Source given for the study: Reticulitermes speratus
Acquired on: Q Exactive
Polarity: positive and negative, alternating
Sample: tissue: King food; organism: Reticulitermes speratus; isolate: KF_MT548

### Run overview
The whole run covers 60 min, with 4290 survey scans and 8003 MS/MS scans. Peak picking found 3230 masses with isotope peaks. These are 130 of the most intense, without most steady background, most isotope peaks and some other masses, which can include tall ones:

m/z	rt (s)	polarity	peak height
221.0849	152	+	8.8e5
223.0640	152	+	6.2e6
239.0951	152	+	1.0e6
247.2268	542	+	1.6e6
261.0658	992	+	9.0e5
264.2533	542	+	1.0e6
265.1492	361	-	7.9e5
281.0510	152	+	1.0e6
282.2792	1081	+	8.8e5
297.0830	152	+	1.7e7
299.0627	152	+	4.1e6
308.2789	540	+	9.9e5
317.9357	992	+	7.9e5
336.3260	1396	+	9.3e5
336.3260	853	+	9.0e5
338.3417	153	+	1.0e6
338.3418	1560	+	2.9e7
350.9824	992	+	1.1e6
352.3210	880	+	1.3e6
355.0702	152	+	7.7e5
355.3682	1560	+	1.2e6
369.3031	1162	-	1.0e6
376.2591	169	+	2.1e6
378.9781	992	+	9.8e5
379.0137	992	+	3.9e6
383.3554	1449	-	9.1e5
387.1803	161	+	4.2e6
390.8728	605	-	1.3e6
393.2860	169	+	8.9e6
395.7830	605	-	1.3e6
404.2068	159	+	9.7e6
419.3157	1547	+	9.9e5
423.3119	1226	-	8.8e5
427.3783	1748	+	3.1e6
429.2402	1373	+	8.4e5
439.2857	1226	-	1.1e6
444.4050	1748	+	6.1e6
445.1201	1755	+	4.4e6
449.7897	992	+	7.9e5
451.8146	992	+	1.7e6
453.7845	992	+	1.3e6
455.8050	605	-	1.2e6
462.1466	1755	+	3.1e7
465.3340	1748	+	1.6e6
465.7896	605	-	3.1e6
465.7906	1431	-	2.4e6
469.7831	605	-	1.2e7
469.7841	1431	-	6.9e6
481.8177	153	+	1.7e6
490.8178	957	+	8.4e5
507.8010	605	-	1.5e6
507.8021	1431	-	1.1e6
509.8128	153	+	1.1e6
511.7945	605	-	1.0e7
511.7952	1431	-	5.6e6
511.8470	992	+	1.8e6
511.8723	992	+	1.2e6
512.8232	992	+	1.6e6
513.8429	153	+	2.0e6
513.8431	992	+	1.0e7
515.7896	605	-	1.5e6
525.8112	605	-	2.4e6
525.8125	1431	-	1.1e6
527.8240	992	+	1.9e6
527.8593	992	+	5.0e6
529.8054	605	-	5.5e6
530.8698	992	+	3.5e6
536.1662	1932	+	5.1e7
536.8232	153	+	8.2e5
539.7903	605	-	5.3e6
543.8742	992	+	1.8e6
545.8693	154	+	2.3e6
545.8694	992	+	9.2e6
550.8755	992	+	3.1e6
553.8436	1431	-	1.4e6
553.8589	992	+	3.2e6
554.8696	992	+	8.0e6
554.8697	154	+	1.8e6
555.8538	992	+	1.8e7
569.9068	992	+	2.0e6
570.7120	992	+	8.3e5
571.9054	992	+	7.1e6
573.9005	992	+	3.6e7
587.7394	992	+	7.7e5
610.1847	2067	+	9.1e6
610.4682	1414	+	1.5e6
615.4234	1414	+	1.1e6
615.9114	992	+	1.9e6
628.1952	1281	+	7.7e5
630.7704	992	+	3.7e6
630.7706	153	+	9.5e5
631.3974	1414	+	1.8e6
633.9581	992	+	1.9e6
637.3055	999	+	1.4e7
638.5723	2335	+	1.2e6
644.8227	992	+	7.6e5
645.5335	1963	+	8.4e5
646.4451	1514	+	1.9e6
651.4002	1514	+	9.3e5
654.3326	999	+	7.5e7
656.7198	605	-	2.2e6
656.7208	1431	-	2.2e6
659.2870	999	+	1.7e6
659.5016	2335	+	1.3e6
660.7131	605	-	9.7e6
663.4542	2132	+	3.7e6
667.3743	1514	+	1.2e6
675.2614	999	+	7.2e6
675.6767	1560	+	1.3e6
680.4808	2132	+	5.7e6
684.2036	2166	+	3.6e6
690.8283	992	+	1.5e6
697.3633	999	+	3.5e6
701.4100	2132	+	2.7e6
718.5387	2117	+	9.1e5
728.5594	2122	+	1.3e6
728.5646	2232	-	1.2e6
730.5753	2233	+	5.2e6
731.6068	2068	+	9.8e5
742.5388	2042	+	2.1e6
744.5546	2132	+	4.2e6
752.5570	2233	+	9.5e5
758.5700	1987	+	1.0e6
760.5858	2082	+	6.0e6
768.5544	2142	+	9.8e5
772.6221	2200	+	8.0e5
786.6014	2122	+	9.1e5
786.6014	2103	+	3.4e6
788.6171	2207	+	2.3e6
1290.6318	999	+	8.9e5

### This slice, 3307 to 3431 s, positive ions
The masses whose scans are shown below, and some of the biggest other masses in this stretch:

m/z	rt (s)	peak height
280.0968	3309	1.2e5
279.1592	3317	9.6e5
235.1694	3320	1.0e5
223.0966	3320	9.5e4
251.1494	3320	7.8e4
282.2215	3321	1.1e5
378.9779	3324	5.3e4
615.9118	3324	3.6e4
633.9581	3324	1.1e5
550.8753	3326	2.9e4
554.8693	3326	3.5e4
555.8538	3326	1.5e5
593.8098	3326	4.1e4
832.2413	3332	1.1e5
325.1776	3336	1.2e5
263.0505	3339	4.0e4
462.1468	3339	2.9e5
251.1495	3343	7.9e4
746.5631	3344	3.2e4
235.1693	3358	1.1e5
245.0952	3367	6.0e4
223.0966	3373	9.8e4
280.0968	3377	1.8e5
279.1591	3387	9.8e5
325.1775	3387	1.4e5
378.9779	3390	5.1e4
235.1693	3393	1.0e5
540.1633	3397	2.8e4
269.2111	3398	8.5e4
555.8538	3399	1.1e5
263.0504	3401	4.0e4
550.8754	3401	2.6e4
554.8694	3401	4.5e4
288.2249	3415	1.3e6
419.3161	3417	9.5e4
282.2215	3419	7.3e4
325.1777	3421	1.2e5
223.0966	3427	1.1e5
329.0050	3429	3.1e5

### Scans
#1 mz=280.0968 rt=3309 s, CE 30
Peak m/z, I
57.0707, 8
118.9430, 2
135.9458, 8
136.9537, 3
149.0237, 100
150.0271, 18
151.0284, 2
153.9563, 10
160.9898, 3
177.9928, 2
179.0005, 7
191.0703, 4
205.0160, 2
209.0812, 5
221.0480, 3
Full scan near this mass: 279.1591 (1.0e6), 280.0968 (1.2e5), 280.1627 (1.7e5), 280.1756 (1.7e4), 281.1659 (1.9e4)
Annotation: Tentative formulas, best first: C17H14NO3+, score 0.58. The first would be C17H13NO3 as [M+H]+. The spectrum may be mixed.

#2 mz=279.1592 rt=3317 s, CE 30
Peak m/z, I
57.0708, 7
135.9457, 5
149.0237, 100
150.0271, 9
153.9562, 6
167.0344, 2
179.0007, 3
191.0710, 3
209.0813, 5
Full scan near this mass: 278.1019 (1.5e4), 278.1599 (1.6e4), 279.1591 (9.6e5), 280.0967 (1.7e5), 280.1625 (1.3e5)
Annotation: Peaks explained: 209.0813 C11H13O4+, 149.0237 C8H5O3+, 57.0708 C4H9+. Tentatively Dibutyl phthalate, CCCCOC(=O)c1ccccc1C(=O)OCCCC or a related isomer (C16H22O4, [M+H]+). Estimated probability 0.54.

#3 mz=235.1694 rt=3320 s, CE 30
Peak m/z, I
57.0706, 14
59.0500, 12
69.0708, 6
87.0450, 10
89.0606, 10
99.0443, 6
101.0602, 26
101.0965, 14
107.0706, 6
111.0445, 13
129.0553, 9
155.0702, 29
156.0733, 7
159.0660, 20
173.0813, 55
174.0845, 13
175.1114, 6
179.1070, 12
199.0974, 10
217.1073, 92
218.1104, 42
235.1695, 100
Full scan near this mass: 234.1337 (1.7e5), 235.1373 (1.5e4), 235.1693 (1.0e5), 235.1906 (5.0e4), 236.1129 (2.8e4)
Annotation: Composition C15H23O2+; not identified further. Another ion of the same compound would help confirm this. Much of the strong signal is not assigned to this ion. The spectrum may be mixed.

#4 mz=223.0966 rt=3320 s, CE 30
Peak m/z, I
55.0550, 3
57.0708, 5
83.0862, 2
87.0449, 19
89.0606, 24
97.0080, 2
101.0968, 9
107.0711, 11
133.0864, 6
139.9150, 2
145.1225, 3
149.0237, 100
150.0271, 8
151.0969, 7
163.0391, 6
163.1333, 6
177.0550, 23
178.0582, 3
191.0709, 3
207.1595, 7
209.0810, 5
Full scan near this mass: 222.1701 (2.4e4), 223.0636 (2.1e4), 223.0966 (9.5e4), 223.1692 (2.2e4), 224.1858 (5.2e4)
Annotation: Losses from the precursor: C2H6O to 177.0550. Assigned ions: 177.0550 C10H9O3+, 163.0391 C9H7O3+, 149.0237 C8H5O3+, 107.0711 C4H11O3+, 89.0606 C4H9O2+, 87.0449 C4H7O2+. [M+H]+ of C12H14O4, probably Diethyl phthalate, CCOC(=O)c1ccccc1C(=O)OCC. Estimated probability 0.85.
Chance of each structure for C12H14O4 [M+H]+: Diethyl phthalate, CCOC(=O)c1ccccc1C(=O)OCC (85%); none of these (15%)

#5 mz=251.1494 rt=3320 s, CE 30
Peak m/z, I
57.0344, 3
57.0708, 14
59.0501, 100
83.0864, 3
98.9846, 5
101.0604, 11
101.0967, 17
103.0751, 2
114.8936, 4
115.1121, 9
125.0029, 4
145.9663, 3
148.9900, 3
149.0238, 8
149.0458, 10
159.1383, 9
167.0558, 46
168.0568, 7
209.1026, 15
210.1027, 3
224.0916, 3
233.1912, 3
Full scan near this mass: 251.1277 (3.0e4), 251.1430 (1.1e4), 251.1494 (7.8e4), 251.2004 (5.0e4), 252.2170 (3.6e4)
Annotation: No confident match or formula. The spectrum may be mixed.

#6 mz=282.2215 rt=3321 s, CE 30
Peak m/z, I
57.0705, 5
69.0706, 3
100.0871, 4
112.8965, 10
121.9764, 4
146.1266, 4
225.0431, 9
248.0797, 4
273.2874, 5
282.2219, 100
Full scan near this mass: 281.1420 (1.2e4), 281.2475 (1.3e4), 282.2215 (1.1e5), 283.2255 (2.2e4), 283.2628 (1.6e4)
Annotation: Reads as siloxane background ion. This scan alone may not settle the call. Estimated probability 0.93.

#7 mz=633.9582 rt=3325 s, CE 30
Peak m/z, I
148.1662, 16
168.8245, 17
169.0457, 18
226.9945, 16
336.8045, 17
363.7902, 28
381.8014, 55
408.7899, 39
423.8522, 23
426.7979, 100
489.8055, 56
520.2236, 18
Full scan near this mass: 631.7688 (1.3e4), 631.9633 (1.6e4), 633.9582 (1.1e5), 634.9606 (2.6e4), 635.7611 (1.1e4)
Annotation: Reads as inorganic or metal-containing ion. Estimated probability 0.80.

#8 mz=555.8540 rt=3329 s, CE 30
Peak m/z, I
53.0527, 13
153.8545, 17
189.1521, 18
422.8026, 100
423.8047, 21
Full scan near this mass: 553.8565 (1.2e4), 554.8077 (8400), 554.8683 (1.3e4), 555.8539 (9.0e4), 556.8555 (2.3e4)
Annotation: Reads as inorganic or metal-containing ion. Estimated probability 0.65.

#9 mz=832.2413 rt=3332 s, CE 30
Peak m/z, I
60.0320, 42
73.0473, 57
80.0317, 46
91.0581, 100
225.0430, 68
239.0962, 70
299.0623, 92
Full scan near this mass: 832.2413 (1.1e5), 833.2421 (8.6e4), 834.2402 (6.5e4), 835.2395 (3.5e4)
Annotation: Reads as siloxane background ion. This scan alone may not settle the call. Estimated probability 0.93.

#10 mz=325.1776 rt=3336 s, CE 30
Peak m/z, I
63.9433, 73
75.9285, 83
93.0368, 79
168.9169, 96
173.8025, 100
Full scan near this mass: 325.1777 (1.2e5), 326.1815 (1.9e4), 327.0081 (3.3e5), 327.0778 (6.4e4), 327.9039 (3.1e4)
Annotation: Composition C16H30KO4+; not identified further. Another ion of the same compound would help confirm this. Much of the strong signal is not assigned to this ion.

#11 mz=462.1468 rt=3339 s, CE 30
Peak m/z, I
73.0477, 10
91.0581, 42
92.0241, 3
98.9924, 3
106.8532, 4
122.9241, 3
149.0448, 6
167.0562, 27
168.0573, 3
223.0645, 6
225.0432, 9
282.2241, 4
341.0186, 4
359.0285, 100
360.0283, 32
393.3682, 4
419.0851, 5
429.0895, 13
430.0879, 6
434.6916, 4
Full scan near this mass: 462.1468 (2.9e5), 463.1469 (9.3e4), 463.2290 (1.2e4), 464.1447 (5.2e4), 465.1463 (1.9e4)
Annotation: Reads as siloxane background ion. Estimated probability 0.95.

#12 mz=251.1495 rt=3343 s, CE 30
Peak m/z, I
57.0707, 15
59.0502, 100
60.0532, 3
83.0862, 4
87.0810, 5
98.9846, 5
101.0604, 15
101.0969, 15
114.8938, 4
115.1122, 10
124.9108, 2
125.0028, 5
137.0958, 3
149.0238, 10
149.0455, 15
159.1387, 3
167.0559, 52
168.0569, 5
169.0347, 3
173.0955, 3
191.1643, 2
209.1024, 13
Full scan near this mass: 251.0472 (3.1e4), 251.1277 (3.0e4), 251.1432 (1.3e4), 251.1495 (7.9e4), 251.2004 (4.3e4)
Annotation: Not annotated. The spectrum may be mixed.

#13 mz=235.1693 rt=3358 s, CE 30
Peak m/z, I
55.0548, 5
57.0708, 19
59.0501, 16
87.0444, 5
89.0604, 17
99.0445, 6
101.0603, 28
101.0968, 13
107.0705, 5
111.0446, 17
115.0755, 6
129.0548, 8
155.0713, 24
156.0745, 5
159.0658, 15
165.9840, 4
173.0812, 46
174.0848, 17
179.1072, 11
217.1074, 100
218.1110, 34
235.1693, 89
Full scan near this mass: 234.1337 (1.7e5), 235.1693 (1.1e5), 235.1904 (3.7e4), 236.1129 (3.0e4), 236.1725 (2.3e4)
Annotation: Losses from the precursor: C4H8 to 179.1072. Best ion formula, uncertain: C15H23O2+. The call may need more than this one scan. Much of the strong signal is not assigned to this ion.

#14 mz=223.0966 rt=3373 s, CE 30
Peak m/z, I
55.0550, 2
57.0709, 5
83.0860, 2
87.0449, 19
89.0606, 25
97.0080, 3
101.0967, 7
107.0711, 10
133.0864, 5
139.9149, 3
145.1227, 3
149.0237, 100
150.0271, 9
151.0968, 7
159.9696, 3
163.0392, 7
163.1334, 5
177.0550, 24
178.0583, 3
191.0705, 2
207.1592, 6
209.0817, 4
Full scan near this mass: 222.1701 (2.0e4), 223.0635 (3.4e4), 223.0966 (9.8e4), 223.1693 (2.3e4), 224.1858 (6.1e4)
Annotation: Losses from the precursor: C2H6O to 177.0550. [M+H]+ of C12H14O4, probably Diethyl phthalate, CCOC(=O)c1ccccc1C(=O)OCC. Estimated probability 0.85.
Chance of each structure for C12H14O4 [M+H]+: Diethyl phthalate, CCOC(=O)c1ccccc1C(=O)OCC (85%); none of these (15%)

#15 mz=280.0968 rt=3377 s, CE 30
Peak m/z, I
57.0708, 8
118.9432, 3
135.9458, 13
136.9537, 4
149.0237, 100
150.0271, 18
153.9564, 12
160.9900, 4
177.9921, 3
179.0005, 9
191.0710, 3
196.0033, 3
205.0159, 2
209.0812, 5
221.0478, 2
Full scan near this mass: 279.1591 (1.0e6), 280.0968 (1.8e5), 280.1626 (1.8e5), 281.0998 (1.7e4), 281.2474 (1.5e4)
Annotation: Tentative formulas, best first: C17H14NO3+, score 0.48. The spectrum may be mixed.

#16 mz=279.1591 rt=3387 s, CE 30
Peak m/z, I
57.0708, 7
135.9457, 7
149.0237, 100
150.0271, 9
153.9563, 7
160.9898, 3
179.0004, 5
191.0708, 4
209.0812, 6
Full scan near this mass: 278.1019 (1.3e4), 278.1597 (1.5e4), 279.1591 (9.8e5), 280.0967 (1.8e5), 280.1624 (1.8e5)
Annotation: Assigned product ions: 209.0812 C11H13O4+, 191.0708 C11H11O3+, 149.0237 C8H5O3+, 57.0708 C4H9+. Likely formula C16H22O4 ([M+H]+, ion C16H23O4+). Estimated probability 1.00.

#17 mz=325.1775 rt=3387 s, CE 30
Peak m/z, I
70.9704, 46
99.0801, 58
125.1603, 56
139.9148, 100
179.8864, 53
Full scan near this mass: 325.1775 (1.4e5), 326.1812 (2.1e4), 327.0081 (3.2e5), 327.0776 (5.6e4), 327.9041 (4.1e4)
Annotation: Composition C16H30KO4+; not identified further. Another ion of the same compound would help confirm this. Much of the strong signal is not assigned to this ion.

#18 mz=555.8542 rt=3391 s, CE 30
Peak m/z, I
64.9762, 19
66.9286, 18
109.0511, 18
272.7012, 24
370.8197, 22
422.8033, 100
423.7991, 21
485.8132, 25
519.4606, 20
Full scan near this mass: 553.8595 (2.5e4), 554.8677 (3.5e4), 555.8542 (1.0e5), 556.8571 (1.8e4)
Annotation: Reads as inorganic or metal-containing ion. Estimated probability 0.65.

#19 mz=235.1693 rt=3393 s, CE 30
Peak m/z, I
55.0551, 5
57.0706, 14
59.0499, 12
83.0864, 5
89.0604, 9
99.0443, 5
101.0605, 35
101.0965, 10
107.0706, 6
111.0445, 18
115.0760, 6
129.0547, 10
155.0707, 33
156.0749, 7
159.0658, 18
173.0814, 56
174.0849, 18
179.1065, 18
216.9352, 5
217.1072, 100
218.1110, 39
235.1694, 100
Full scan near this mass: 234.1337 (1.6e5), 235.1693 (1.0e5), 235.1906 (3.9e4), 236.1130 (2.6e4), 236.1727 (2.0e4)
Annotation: Losses from the precursor: C4H8 to 179.1065. Composition C15H23O2+; not identified further. Another ion of the same compound would help confirm this. Much of the strong signal is not assigned to this ion.

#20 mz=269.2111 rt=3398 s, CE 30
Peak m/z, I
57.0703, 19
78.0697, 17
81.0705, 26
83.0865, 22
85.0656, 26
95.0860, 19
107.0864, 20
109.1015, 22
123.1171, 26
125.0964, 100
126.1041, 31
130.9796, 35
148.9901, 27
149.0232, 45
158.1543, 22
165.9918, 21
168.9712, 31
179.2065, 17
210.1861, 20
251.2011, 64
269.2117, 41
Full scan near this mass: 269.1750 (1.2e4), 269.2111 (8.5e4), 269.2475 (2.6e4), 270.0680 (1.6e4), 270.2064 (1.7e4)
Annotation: Losses from the precursor: H2O to 251.2011. Best ion formula, uncertain: C16H29O3+. Estimated probability 0.87.
Chance of each structure for C16H28O3 [M+H]+: hexyl 2-(3-acetyl-2,2-dimethylcyclobutyl)acetate, CCCCCCOC(=O)CC1CC(C(C)=O)C1(C)C (15%); Pseudopyronine A, CCCCCCC1=C(O)CC(CCCCC)OC1=O (6%); none of these (79%)

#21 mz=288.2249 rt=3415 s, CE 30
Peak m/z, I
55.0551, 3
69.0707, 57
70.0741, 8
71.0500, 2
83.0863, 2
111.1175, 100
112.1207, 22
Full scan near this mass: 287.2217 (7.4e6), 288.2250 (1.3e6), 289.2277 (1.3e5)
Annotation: [M+H]+ of C16H30O4, probably 2,2,4-Trimethyl-1,3-pentadienol diisobutyrate, CC(C)C(=O)OCC(C)(C)C(OC(=O)C(C)C)C(C)C. The selected precursor is its M+1 isotope peak. Estimated probability 0.87.

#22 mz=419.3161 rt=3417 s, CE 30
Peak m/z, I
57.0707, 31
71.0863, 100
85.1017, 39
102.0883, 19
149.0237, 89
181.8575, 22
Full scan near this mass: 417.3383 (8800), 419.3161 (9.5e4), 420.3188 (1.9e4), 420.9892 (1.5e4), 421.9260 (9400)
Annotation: Assigned ions: 149.0237 C8H5O3+, 71.0863 C5H11+. Likely formula C26H42O4 ([M+H]+, ion C26H43O4+). Estimated probability 0.97.

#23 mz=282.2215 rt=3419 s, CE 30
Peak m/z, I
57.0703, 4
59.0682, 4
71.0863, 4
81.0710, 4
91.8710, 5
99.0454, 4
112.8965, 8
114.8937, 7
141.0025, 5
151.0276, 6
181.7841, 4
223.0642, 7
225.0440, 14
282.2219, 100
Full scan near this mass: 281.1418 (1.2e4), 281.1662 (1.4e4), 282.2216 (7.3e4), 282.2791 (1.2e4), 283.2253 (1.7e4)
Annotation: Reads as siloxane background ion. Estimated probability 0.95.

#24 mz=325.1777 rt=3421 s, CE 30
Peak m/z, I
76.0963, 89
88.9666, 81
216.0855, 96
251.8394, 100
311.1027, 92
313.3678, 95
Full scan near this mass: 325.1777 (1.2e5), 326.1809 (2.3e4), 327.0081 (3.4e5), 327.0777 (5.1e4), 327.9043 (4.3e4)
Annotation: Composition C16H30KO4+; not identified further. Another ion of the same compound would help confirm this. Much of the strong signal is not assigned to this ion.

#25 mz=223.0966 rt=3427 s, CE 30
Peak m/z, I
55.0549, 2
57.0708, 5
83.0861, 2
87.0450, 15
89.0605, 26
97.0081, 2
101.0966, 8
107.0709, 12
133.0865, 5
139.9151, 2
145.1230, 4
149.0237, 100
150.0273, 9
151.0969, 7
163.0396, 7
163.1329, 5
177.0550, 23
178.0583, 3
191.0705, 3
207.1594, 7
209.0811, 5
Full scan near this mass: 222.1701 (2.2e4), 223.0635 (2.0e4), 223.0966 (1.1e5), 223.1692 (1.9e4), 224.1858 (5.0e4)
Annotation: Losses from the precursor: C2H6O to 177.0550. Assigned ions: 177.0550 C10H9O3+, 163.0396 C9H7O3+, 149.0237 C8H5O3+, 107.0709 C4H11O3+, 89.0605 C4H9O2+, 87.0450 C4H7O2+. [M+H]+ of C12H14O4, probably Diethyl phthalate, CCOC(=O)c1ccccc1C(=O)OCC. Estimated probability 0.85.
Chance of each structure for C12H14O4 [M+H]+: Diethyl phthalate, CCOC(=O)c1ccccc1C(=O)OCC (85%); none of these (15%)

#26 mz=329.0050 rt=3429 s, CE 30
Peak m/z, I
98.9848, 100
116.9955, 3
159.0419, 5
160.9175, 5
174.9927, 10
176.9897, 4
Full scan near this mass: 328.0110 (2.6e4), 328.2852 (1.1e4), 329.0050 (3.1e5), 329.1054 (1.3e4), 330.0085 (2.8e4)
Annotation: Tentative formulas, best first: C7H11ClN4O7P+, score 0.09.

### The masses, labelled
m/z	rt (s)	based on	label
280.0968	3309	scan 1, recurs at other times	no label (perhaps background, or a peak's tail)
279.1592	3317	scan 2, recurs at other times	tentatively Dibutyl phthalate or an isomer, C16H22O4 [M+H]+, usually a lab contaminant (perhaps background, or a peak's tail)
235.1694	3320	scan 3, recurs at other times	probably C15H23O2+ (the spectrum may be mixed) (perhaps background, or a peak's tail)
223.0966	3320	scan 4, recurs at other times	likely Diethyl phthalate, C12H14O4 [M+H]+, usually a lab contaminant (perhaps background, or a peak's tail)
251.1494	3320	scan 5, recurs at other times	no label (perhaps background, or a peak's tail)
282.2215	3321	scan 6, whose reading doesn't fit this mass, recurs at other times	no label (perhaps background, or a peak's tail)
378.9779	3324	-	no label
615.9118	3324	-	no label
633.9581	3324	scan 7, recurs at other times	probably an inorganic or metal-containing ion (perhaps background, or a peak's tail)
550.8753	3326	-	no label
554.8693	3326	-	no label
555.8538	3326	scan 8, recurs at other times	probably an inorganic or metal-containing ion (perhaps background, or a peak's tail)
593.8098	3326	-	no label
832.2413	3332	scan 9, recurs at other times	probably a siloxane background ion (perhaps background, or a peak's tail)
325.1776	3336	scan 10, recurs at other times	probably C16H30KO4+ (the spectrum may be mixed) (perhaps background, or a peak's tail)
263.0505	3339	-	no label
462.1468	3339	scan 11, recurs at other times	probably a siloxane background ion (perhaps background, or a peak's tail)
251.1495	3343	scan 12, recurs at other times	no label (perhaps background, or a peak's tail)
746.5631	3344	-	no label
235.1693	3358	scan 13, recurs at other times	tentatively C15H23O2+ (the spectrum may be mixed) (perhaps background, or a peak's tail)
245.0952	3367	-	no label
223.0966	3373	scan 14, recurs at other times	likely Diethyl phthalate, C12H14O4 [M+H]+, usually a lab contaminant (perhaps background, or a peak's tail)
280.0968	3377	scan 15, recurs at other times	no label (perhaps background, or a peak's tail)
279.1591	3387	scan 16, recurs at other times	probably C16H22O4 [M+H]+ (perhaps background, or a peak's tail)
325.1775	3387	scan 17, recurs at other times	probably C16H30KO4+ (the spectrum may be mixed) (perhaps background, or a peak's tail)
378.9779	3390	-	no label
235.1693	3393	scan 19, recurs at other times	probably C15H23O2+ (the spectrum may be mixed) (perhaps background, or a peak's tail)
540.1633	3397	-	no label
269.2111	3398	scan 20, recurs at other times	tentatively C16H29O3+ (perhaps background, or a peak's tail)
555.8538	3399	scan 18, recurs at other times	probably an inorganic or metal-containing ion (perhaps background, or a peak's tail)
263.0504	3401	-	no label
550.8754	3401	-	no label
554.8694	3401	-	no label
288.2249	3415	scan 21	perhaps an isotope peak of C16H31O4+
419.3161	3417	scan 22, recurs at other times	probably C26H42O4 [M+H]+ (perhaps background, or a peak's tail)
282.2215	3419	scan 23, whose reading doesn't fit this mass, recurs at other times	no label (perhaps background, or a peak's tail)
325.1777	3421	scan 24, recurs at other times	probably C16H30KO4+ (the spectrum may be mixed) (perhaps background, or a peak's tail)
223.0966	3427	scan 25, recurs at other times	likely Diethyl phthalate, C12H14O4 [M+H]+, usually a lab contaminant (perhaps background, or a peak's tail)
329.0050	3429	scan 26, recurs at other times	no label (perhaps background, or a peak's tail)